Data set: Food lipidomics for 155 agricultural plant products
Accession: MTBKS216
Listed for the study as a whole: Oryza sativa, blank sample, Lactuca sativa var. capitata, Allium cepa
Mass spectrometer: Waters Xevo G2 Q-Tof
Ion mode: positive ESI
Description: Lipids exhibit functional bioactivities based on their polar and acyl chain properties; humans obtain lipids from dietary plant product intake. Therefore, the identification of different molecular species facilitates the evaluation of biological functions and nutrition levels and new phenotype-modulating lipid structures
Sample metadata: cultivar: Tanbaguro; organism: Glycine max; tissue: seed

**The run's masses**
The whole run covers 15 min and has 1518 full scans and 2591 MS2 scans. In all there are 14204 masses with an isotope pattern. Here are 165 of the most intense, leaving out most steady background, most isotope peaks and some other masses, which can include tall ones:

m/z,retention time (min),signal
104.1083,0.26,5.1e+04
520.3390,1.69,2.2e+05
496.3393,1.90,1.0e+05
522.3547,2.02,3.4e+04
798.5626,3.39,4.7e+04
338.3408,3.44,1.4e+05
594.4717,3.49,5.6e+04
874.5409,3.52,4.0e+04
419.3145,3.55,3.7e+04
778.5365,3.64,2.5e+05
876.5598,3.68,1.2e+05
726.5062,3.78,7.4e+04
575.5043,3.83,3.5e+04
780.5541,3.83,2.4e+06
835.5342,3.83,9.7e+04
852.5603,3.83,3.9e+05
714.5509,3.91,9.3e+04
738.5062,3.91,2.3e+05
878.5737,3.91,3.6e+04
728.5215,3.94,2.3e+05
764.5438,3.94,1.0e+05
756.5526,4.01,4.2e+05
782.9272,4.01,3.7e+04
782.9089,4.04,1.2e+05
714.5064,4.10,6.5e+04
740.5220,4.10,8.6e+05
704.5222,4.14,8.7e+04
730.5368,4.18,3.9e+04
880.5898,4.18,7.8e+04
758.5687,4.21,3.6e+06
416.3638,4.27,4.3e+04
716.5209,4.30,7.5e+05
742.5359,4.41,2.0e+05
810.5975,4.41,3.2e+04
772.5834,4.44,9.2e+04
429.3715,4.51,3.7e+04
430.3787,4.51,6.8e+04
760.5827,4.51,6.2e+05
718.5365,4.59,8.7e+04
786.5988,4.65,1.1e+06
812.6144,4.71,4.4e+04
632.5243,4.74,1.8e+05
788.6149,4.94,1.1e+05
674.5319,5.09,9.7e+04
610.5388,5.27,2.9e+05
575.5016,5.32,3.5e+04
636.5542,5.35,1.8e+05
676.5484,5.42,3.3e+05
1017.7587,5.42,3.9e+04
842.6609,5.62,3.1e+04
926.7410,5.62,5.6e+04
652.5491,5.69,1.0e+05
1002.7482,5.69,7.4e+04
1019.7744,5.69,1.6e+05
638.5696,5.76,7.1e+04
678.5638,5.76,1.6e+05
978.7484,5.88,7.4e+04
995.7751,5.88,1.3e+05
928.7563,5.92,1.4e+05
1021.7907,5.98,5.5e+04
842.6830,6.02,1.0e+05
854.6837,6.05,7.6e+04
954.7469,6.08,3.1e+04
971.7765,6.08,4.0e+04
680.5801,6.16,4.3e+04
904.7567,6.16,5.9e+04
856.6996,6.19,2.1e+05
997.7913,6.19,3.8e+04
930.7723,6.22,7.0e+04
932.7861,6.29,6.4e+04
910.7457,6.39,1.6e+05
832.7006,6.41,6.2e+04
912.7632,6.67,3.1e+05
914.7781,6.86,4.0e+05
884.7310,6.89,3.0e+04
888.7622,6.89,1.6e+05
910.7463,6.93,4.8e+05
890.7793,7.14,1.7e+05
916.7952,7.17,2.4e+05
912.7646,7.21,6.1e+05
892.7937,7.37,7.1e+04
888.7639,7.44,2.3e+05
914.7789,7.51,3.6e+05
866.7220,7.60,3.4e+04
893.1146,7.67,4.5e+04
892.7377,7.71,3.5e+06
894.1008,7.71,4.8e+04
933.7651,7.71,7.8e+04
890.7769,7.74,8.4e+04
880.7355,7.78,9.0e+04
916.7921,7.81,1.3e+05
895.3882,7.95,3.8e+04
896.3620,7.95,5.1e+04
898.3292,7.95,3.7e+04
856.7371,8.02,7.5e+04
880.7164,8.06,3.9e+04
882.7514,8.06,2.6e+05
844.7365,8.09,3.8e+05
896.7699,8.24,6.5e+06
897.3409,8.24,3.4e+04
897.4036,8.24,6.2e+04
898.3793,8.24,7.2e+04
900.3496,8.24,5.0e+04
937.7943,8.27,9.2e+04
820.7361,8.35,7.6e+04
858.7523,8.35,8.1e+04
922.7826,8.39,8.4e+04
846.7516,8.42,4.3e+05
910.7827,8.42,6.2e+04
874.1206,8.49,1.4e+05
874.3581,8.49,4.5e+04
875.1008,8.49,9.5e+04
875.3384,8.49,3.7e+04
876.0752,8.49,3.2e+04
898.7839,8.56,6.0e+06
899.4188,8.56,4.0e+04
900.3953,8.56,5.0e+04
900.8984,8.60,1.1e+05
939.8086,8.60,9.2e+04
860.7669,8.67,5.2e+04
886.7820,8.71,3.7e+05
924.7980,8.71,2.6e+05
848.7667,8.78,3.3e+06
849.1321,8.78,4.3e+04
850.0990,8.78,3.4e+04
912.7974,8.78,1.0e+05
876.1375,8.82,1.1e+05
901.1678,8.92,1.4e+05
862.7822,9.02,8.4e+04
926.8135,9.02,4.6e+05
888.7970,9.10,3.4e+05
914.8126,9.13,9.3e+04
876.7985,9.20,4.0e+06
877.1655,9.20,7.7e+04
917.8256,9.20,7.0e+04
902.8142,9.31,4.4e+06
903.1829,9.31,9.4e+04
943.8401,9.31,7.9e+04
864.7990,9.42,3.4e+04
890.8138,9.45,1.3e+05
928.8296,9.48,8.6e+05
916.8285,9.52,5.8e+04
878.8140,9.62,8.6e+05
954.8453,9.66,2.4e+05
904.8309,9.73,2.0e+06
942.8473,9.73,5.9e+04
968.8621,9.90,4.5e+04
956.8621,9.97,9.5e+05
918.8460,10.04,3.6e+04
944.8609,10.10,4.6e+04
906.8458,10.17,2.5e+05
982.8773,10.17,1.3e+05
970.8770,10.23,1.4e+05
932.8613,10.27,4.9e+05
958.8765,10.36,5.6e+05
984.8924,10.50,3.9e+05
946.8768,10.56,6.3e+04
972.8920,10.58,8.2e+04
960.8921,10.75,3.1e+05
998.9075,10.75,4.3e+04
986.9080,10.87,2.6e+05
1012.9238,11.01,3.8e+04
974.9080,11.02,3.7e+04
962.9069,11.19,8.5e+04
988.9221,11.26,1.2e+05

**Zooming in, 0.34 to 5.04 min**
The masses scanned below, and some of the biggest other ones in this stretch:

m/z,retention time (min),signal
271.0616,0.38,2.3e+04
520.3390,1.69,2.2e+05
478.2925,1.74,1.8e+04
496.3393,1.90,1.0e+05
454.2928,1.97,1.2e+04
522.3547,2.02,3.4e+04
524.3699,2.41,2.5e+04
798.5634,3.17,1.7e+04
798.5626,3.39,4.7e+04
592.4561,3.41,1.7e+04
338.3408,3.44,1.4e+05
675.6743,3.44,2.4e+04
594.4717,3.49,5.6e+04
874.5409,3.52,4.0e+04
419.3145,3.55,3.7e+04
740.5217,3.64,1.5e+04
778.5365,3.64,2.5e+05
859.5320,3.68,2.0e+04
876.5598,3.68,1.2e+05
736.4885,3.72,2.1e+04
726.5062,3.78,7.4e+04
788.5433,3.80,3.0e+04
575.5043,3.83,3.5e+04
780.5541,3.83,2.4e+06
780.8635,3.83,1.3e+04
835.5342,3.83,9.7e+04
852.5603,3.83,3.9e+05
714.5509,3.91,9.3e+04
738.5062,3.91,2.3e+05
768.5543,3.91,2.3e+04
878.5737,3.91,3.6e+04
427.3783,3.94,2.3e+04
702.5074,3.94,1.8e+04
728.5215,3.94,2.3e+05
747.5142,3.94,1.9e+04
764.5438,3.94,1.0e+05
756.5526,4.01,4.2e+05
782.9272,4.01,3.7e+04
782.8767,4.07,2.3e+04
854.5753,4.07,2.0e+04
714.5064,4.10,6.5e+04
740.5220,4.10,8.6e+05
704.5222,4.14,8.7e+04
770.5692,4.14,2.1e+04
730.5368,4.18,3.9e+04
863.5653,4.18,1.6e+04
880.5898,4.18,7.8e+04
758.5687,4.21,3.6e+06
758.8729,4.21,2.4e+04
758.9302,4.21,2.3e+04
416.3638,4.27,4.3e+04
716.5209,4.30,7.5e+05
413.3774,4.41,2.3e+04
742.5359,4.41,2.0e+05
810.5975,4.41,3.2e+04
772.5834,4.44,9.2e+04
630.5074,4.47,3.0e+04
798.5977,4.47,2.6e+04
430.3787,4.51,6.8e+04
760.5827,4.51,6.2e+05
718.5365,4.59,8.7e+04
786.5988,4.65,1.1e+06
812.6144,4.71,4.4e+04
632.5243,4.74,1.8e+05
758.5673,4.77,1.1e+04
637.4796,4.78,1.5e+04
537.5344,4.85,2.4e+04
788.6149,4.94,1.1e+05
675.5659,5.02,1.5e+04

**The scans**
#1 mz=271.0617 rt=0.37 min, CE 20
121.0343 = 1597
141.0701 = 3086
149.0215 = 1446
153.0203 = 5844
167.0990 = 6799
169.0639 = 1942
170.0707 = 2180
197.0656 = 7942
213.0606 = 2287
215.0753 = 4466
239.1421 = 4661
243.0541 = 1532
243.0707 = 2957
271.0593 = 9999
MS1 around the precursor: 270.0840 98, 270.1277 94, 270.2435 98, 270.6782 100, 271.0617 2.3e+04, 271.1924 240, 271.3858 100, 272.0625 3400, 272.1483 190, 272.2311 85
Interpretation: By mass alone: 141.0701 C11H9+.

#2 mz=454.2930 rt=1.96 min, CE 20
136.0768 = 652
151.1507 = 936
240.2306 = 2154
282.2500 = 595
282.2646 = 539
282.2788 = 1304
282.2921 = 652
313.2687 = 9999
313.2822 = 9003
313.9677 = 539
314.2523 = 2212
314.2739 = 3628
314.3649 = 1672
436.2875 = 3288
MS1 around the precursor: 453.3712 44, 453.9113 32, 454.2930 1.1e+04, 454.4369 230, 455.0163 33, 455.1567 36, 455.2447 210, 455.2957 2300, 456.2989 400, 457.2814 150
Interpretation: Composition C21H45NO7P+; not identified further. This scan alone may not settle the call.

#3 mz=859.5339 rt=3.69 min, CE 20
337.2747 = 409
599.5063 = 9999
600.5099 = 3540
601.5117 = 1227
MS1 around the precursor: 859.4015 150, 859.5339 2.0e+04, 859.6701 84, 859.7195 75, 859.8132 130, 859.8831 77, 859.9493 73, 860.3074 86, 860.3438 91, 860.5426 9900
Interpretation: A weak lead: PI 36:4, C45H79O13P, [M+H]+. Estimated probability 0.60.
Peak assignments: 337.2747 C21H37O3+; 599.5063 C39H67O4+

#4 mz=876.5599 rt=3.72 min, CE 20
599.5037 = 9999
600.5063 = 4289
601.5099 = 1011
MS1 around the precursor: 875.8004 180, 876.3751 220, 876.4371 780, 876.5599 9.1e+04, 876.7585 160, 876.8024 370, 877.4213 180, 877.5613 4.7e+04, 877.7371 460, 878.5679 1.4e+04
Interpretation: Appears at about the same time as scan 3, and together they fit one molecule, C45H79O13P, as [M+H]+ there and [M+NH4]+ here. phosphatidylinositol; PI 36:4; C45H79O13P; [M+NH4]+.
Peak assignments: 599.5037 C39H67O4+

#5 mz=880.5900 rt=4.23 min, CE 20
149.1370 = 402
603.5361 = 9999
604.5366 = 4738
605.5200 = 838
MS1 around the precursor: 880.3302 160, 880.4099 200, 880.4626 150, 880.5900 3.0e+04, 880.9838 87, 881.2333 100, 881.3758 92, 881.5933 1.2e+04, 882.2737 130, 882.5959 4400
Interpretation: PI 36:2, C45H83O13P, [M+NH4]+; phosphatidylinositol by its class-specific fragments.
Peak assignments: 603.5361 C39H71O4+

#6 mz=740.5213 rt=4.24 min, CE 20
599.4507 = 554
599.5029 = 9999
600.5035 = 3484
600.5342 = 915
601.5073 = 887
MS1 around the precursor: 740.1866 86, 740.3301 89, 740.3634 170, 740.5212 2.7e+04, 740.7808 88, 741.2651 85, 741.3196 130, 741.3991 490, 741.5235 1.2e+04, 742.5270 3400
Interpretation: Level 3: PE 36:4 | C41H74NO8P | [M+H]+.
Peak assignments: 599.5029 C39H67O4+ (loss of C2H8NO4P); 600.5342 C39H70NO3+ (loss of C2H5O5P)

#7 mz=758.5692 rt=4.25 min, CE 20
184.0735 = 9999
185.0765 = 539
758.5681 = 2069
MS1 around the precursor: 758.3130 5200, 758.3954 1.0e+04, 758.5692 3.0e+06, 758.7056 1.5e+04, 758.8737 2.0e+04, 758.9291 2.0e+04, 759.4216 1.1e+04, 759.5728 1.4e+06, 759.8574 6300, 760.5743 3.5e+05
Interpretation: Fragments are those of a phosphatidylcholine. Mass fits PC 34:2, C42H80NO8P, as [M+H]+.
Peak assignments: 184.0735 C5H15NO4P+; 758.5681 C42H81NO8P+ precursor

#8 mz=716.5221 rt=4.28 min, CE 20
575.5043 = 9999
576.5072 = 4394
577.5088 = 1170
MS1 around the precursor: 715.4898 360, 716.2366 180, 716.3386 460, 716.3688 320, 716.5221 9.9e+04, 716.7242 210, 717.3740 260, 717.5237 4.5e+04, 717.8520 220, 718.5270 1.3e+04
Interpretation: PE 34:2, C39H74NO8P, [M+H]+; phosphatidylethanolamine by its class-specific fragments.
Peak assignments: 575.5043 C37H67O4+ (loss of C2H8NO4P)

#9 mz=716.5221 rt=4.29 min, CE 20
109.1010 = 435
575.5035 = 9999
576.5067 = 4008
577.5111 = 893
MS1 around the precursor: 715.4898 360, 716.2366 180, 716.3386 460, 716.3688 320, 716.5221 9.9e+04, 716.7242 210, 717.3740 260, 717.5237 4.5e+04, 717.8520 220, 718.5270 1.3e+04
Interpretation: phosphatidylethanolamine; PE 34:2; C39H74NO8P; [M+H]+.
Peak assignments: 109.1010 C8H13+; 575.5035 C37H67O4+ (loss of C2H8NO4P)

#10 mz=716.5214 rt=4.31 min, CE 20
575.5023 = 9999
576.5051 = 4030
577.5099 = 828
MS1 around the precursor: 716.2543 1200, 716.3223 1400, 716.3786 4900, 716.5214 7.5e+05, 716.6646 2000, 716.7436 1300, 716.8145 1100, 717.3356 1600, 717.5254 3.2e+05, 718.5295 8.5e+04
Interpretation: Lipid: PE 34:2 (C39H74NO8P, [M+H]+). Sum composition; the individual chains are not resolved.
Peak assignments: 575.5023 C37H67O4+ (loss of C2H8NO4P)

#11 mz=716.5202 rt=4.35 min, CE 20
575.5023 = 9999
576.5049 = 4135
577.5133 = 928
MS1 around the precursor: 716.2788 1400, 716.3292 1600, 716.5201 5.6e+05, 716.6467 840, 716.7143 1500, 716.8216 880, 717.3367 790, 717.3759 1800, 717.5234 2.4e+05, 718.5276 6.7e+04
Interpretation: Lipid: PE 34:2 (C39H74NO8P, [M+H]+).
Peak assignments: 575.5023 C37H67O4+ (loss of C2H8NO4P)

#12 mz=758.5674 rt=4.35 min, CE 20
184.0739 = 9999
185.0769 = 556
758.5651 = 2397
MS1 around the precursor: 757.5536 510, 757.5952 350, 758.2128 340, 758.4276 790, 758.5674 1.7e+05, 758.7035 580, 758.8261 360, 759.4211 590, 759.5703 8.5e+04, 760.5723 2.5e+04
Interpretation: Ion C42H81NO8P+, likely [M+H]+ of C42H80NO8P; structure open. Estimated probability 0.93. Class: Glycerophospholipids.
Peak assignments: 184.0739 C5H15NO4P+; 758.5651 C42H81NO8P+ precursor

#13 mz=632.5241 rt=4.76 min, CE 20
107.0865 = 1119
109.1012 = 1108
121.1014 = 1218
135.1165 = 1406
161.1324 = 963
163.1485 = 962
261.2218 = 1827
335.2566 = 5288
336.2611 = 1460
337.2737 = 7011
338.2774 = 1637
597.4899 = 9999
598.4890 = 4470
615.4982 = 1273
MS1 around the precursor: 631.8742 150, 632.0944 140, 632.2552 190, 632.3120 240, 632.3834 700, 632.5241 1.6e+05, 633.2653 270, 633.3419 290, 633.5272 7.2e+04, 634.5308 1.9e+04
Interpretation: Lipid: DG 18:2_18:3 (C39H66O5, [M+NH4]+).
Peak assignments: 107.0865 C8H11+; 109.1012 C8H13+; 121.1014 C9H13+; 135.1165 C10H15+; 161.1324 C12H17+; 163.1485 C12H19+; 261.2218 C18H29O+; 335.2566 C21H35O3+; 337.2737 C21H37O3+; 597.4899 C39H65O4+ (loss of H2O + NH3); 615.4982 C39H67O5+ (loss of NH3)

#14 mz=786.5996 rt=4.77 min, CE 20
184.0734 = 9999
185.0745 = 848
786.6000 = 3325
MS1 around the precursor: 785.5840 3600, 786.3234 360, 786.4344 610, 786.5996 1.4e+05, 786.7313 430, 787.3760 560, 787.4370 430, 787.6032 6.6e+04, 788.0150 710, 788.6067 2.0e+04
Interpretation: Composition C44H85NO8P+; not identified further. Estimated probability 0.99. Class: Glycerophospholipids.
Peak assignments: 184.0734 C5H15NO4P+; 786.6000 C44H85NO8P+ precursor

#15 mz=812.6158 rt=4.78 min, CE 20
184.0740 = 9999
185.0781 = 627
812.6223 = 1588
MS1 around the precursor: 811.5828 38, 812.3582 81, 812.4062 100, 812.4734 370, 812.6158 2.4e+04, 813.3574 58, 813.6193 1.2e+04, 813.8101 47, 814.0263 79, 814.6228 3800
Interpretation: PC 38:3, C46H86NO8P, [M+H]+; phosphatidylcholine by its class-specific fragments.
Peak assignments: 184.0740 C5H15NO4P+; 812.6223 C46H87NO8P+ precursor

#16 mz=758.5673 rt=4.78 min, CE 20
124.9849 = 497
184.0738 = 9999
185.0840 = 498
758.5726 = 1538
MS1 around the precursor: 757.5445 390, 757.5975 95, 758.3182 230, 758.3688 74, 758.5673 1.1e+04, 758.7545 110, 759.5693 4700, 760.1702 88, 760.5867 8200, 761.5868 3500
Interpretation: [M+H]+ of PC 34:2, C42H80NO8P (rule-based lipid annotation).
Peak assignments: 184.0738 C5H15NO4P+; 758.5726 C42H81NO8P+ precursor

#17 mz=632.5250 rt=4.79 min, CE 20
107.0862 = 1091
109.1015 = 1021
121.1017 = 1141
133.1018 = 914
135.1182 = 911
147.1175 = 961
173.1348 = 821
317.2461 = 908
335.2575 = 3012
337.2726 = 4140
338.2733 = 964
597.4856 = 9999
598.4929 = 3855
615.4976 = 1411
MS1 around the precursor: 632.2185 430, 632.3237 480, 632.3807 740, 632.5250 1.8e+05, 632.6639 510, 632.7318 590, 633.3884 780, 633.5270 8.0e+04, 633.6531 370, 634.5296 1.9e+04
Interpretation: Level 3: DG 18:2_18:3 | C39H66O5 | [M+NH4]+.
Peak assignments: 107.0862 C8H11+; 109.1015 C8H13+; 121.1017 C9H13+; 133.1018 C10H13+; 147.1175 C11H15+; 317.2461 C21H33O2+; 335.2575 C21H35O3+; 337.2726 C21H37O3+; 597.4856 C39H65O4+ (loss of H2O + NH3); 598.4929 C39H66O4+•; 615.4976 C39H67O5+ (loss of NH3)

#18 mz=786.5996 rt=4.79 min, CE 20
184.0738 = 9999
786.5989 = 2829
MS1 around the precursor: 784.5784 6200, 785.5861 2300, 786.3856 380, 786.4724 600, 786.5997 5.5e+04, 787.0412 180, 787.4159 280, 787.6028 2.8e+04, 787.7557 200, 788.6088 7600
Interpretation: Composition C44H85NO8P+; not identified further. Estimated probability 1.00.
Peak assignments: 184.0738 C5H15NO4P+; 786.5989 C44H85NO8P+ precursor

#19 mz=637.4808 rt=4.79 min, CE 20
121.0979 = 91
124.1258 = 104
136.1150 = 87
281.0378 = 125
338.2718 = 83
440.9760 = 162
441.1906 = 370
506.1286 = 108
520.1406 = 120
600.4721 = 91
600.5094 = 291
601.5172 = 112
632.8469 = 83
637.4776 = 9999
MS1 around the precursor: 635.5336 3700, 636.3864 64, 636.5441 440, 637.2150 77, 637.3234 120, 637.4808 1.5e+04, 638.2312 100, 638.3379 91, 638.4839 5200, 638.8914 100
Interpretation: Appears at about the same time as scan 13, and the two masses fit one molecule, C39H66O5, as [M+NH4]+ there and [M+Na]+ here. That would make the ion C39H66NaO5+.

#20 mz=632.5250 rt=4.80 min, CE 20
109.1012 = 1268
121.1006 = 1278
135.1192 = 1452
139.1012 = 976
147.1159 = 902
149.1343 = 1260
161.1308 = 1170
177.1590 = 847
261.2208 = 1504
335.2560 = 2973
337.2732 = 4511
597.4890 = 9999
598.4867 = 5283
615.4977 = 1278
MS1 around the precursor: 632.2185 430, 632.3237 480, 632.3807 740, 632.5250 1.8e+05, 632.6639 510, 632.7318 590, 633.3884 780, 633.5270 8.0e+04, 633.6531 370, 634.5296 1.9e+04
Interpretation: Composition C39H70NO5+; not identified further. Estimated probability 1.00. Class: Glycerolipids.
Peak assignments: 109.1012 C8H13+; 121.1006 C9H13+; 147.1159 C11H15+; 261.2208 C18H29O+; 335.2560 C21H35O3+; 337.2732 C21H37O3+; 597.4890 C39H65O4+ (loss of H2O + NH3); 598.4867 C38H64NO4+; 615.4977 C39H67O5+ (loss of NH3)

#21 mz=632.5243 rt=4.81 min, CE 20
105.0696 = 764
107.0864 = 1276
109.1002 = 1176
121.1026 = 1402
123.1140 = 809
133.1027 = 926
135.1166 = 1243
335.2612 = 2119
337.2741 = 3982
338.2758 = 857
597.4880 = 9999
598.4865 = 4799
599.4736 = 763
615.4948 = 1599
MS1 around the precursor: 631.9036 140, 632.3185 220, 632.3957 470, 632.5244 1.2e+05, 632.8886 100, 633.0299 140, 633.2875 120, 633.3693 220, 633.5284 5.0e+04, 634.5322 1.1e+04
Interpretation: Composition C39H70NO5+; not identified further. Estimated probability 1.00. Class: Glycerolipids.
Peak assignments: 105.0696 C8H9+; 107.0864 C8H11+; 109.1002 C8H13+; 135.1166 C10H15+; 335.2612 C24H33N+•; 337.2741 C21H37O3+; 597.4880 C39H65O4+ (loss of H2O + NH3); 598.4865 C38H64NO4+; 615.4948 C39H67O5+ (loss of NH3)

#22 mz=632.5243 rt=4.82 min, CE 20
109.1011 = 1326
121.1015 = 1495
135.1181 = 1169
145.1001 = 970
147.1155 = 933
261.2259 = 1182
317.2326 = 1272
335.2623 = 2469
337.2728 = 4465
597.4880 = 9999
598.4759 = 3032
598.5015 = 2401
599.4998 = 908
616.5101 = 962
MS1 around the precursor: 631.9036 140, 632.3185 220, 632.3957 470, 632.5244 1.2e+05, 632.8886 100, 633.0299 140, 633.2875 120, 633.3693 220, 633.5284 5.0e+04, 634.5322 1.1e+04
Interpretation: Composition C39H70NO5+; not identified further. Estimated probability 1.00. Class: Glycerolipids.
Peak assignments: 109.1011 C8H13+; 121.1015 C9H13+; 317.2326 C17H33O5+; 335.2623 C24H33N+•; 337.2728 C21H37O3+; 597.4880 C39H65O4+ (loss of H2O + NH3)

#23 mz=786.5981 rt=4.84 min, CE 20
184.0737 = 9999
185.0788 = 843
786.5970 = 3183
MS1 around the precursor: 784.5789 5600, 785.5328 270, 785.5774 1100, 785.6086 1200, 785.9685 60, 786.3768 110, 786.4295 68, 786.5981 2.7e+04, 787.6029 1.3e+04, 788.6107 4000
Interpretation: Composition C44H85NO8P+; not identified further. Estimated probability 1.00. Class: Glycerophospholipids.
Peak assignments: 184.0737 C5H15NO4P+; 786.5970 C44H85NO8P+ precursor

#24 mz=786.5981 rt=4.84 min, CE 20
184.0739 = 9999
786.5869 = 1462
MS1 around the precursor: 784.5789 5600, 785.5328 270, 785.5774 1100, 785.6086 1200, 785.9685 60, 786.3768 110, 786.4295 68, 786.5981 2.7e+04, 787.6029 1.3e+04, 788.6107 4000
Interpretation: Level 3: PC 36:2 | C44H84NO8P | [M+H]+.
Peak assignments: 184.0739 C5H15NO4P+

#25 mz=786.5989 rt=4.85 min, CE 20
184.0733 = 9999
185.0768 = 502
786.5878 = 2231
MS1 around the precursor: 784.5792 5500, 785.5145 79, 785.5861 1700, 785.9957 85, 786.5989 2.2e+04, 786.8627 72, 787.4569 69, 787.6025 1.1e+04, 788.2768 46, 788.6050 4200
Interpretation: Composition C44H85NO8P+; not identified further. Estimated probability 1.00. Class: Glycerophospholipids.
Peak assignments: 184.0733 C5H15NO4P+

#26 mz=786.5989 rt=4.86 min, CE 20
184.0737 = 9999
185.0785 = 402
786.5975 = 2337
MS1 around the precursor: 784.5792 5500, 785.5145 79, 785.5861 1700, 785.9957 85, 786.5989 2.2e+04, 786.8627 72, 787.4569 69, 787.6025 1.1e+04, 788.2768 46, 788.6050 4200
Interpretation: Composition C44H85NO8P+; not identified further. Estimated probability 0.91. Class: Glycerophospholipids.
Peak assignments: 184.0737 C5H15NO4P+; 786.5975 C44H85NO8P+ precursor

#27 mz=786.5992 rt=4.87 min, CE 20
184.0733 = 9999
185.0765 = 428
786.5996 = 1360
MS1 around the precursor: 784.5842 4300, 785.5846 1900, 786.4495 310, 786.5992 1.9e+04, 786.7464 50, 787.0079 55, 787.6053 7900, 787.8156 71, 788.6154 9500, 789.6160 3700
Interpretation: Composition C44H85NO8P+; not identified further. Estimated probability 0.95. Class: Glycerophospholipids.
Peak assignments: 184.0733 C5H15NO4P+; 786.5996 C44H85NO8P+ precursor

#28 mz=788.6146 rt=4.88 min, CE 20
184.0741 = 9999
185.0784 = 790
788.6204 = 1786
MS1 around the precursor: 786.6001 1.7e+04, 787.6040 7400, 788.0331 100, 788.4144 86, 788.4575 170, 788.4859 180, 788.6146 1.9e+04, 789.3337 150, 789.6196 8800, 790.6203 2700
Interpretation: Ion C44H87NO8P+, likely [M+H]+ of C44H86NO8P; structure open. Estimated probability 0.99.
Peak assignments: 184.0741 C5H15NO4P+; 788.6204 C44H87NO8P+ precursor

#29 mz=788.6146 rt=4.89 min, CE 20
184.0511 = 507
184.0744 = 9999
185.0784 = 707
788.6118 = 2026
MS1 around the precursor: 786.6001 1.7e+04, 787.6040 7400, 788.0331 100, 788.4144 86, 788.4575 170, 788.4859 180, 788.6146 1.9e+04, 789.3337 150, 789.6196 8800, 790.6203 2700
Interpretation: Fragments are those of a phosphatidylcholine. Mass fits PC 36:1, C44H86NO8P, as [M+H]+.
Peak assignments: 184.0744 C5H15NO4P+; 788.6118 C44H87NO8P+ precursor

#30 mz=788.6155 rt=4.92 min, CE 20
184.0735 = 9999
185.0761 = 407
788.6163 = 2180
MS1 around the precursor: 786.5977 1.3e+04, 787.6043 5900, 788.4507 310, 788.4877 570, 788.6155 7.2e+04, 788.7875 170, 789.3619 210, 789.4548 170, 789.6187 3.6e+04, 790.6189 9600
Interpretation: Ion C44H87NO8P+, likely [M+H]+ of C44H86NO8P; structure open. Estimated probability 0.99. Class: Glycerophospholipids.
Peak assignments: 184.0735 C5H15NO4P+; 788.6163 C44H87NO8P+ precursor

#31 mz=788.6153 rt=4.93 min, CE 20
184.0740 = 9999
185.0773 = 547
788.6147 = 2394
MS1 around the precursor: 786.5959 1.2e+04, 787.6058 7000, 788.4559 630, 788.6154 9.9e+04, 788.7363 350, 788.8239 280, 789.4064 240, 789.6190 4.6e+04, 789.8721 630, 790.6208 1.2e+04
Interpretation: Ion C44H87NO8P+, likely [M+H]+ of C44H86NO8P; structure open. Estimated probability 0.99. Class: Glycerophospholipids.
Peak assignments: 184.0740 C5H15NO4P+; 788.6147 C44H87NO8P+ precursor

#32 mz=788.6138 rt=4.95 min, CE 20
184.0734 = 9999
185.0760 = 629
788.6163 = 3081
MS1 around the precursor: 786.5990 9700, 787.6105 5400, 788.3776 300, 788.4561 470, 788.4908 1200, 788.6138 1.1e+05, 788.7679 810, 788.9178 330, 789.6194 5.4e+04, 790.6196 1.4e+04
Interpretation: Ion C44H87NO8P+, likely [M+H]+ of C44H86NO8P; structure open. Estimated probability 0.99. Class: Glycerophospholipids.
Peak assignments: 184.0734 C5H15NO4P+; 788.6163 C44H87NO8P+ precursor

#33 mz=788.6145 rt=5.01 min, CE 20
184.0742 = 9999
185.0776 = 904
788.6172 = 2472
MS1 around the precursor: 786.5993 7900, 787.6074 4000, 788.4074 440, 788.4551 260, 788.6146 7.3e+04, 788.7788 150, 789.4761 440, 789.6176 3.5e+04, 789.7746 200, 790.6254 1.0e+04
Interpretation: Ion C44H87NO8P+, likely [M+H]+ of C44H86NO8P; structure open. Estimated probability 0.99. Class: Glycerophospholipids.
Peak assignments: 184.0742 C5H15NO4P+; 788.6172 C44H87NO8P+ precursor

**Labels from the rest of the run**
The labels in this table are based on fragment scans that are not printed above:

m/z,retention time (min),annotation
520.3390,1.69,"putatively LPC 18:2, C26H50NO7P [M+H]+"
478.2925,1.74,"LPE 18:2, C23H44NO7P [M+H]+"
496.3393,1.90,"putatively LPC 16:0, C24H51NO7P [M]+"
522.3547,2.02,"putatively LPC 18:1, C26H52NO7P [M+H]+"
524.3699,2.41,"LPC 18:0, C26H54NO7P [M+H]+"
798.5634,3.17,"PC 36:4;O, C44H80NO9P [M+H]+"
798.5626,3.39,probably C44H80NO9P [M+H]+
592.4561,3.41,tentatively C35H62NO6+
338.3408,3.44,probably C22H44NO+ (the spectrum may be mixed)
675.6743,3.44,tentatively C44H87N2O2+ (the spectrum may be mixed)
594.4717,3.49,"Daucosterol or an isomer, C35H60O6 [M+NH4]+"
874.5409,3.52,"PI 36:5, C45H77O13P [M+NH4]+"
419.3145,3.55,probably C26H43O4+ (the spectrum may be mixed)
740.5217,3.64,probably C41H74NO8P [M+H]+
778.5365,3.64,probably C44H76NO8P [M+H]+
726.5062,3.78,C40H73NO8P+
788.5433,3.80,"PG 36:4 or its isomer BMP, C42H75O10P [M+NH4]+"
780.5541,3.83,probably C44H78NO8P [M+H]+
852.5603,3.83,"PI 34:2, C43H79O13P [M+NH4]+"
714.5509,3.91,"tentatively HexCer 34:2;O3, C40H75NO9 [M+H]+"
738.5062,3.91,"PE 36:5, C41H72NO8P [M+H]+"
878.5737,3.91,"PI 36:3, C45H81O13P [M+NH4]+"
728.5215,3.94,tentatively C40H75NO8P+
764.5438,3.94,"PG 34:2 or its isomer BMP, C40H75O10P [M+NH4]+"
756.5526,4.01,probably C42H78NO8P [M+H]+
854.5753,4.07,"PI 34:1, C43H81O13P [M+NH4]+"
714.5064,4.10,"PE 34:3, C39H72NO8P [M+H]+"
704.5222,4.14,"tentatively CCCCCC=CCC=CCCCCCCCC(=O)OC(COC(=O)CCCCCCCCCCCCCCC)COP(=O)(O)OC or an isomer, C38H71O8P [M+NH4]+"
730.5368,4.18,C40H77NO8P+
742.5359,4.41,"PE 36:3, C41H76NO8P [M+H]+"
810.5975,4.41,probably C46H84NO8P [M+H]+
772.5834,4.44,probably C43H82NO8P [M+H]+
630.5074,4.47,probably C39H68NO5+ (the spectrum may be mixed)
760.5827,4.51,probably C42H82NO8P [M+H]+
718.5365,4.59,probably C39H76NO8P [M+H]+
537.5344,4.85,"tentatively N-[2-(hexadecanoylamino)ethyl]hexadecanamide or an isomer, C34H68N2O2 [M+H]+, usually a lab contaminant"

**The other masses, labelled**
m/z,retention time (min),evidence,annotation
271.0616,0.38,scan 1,no label
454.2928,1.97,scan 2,probably C21H45NO7P+
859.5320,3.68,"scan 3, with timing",probably [M+H]+ of the molecule that gives 876.5598 (PI 36:4)
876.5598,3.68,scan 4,"PI 36:4, C45H79O13P [M+NH4]+"
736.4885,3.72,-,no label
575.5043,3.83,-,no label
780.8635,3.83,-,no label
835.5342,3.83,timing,probably [M+H]+ of the molecule that gives 852.5603 (PI 34:2)
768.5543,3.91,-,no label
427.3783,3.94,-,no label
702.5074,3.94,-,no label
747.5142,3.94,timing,probably [M+H]+ of the molecule that gives 764.5438 (PG 34:2 or its isomer BMP)
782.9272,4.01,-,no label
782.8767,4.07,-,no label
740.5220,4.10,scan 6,"PE 36:4, C41H74NO8P [M+H]+"
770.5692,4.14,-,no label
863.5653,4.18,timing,probably [M+H]+ of the molecule that gives 880.5898 (PI 36:2)
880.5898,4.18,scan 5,"PI 36:2, C45H83O13P [M+NH4]+"
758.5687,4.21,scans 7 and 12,"PC 34:2, C42H80NO8P [M+H]+"
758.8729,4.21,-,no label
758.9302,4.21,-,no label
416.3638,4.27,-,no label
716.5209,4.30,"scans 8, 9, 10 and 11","PE 34:2, C39H74NO8P [M+H]+"
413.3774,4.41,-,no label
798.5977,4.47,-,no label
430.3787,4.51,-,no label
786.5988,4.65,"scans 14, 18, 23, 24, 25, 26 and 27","PC 36:2, C44H84NO8P [M+H]+"
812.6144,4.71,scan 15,"PC 38:3, C46H86NO8P [M+H]+"
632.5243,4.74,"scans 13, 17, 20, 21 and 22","DG 18:2_18:3, C39H66O5 [M+NH4]+"
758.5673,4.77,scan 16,"PC 34:2, C42H80NO8P [M+H]+"
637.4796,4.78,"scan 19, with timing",probably [M+Na]+ of the molecule that gives 632.5243 (DG 18:2_18:3)
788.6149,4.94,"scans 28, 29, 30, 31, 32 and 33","PC 36:1, C44H86NO8P [M+H]+"
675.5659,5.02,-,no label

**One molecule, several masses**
- At 3.68 min, 2 masses probably come from one molecule, PI 36:4 (C45H79O13P): 876.5598 [M+NH4]+ and 859.5320 [M+H]+.
- At 3.83 min, 2 masses probably come from one molecule, PI 34:2 (C43H79O13P): 852.5603 [M+NH4]+ and 835.5342 [M+H]+.
- At 3.94 min, 2 masses probably come from one molecule, PG 34:2 or its isomer BMP (C40H75O10P): 764.5438 [M+NH4]+ and 747.5142 [M+H]+.
- At 4.18 min, 2 masses probably come from one molecule, PI 36:2 (C45H83O13P): 880.5898 [M+NH4]+ and 863.5653 [M+H]+.
- At 4.74 min, 2 masses probably come from one molecule, DG 18:2_18:3 (C39H66O5): 632.5243 [M+NH4]+ and 637.4796 [M+Na]+.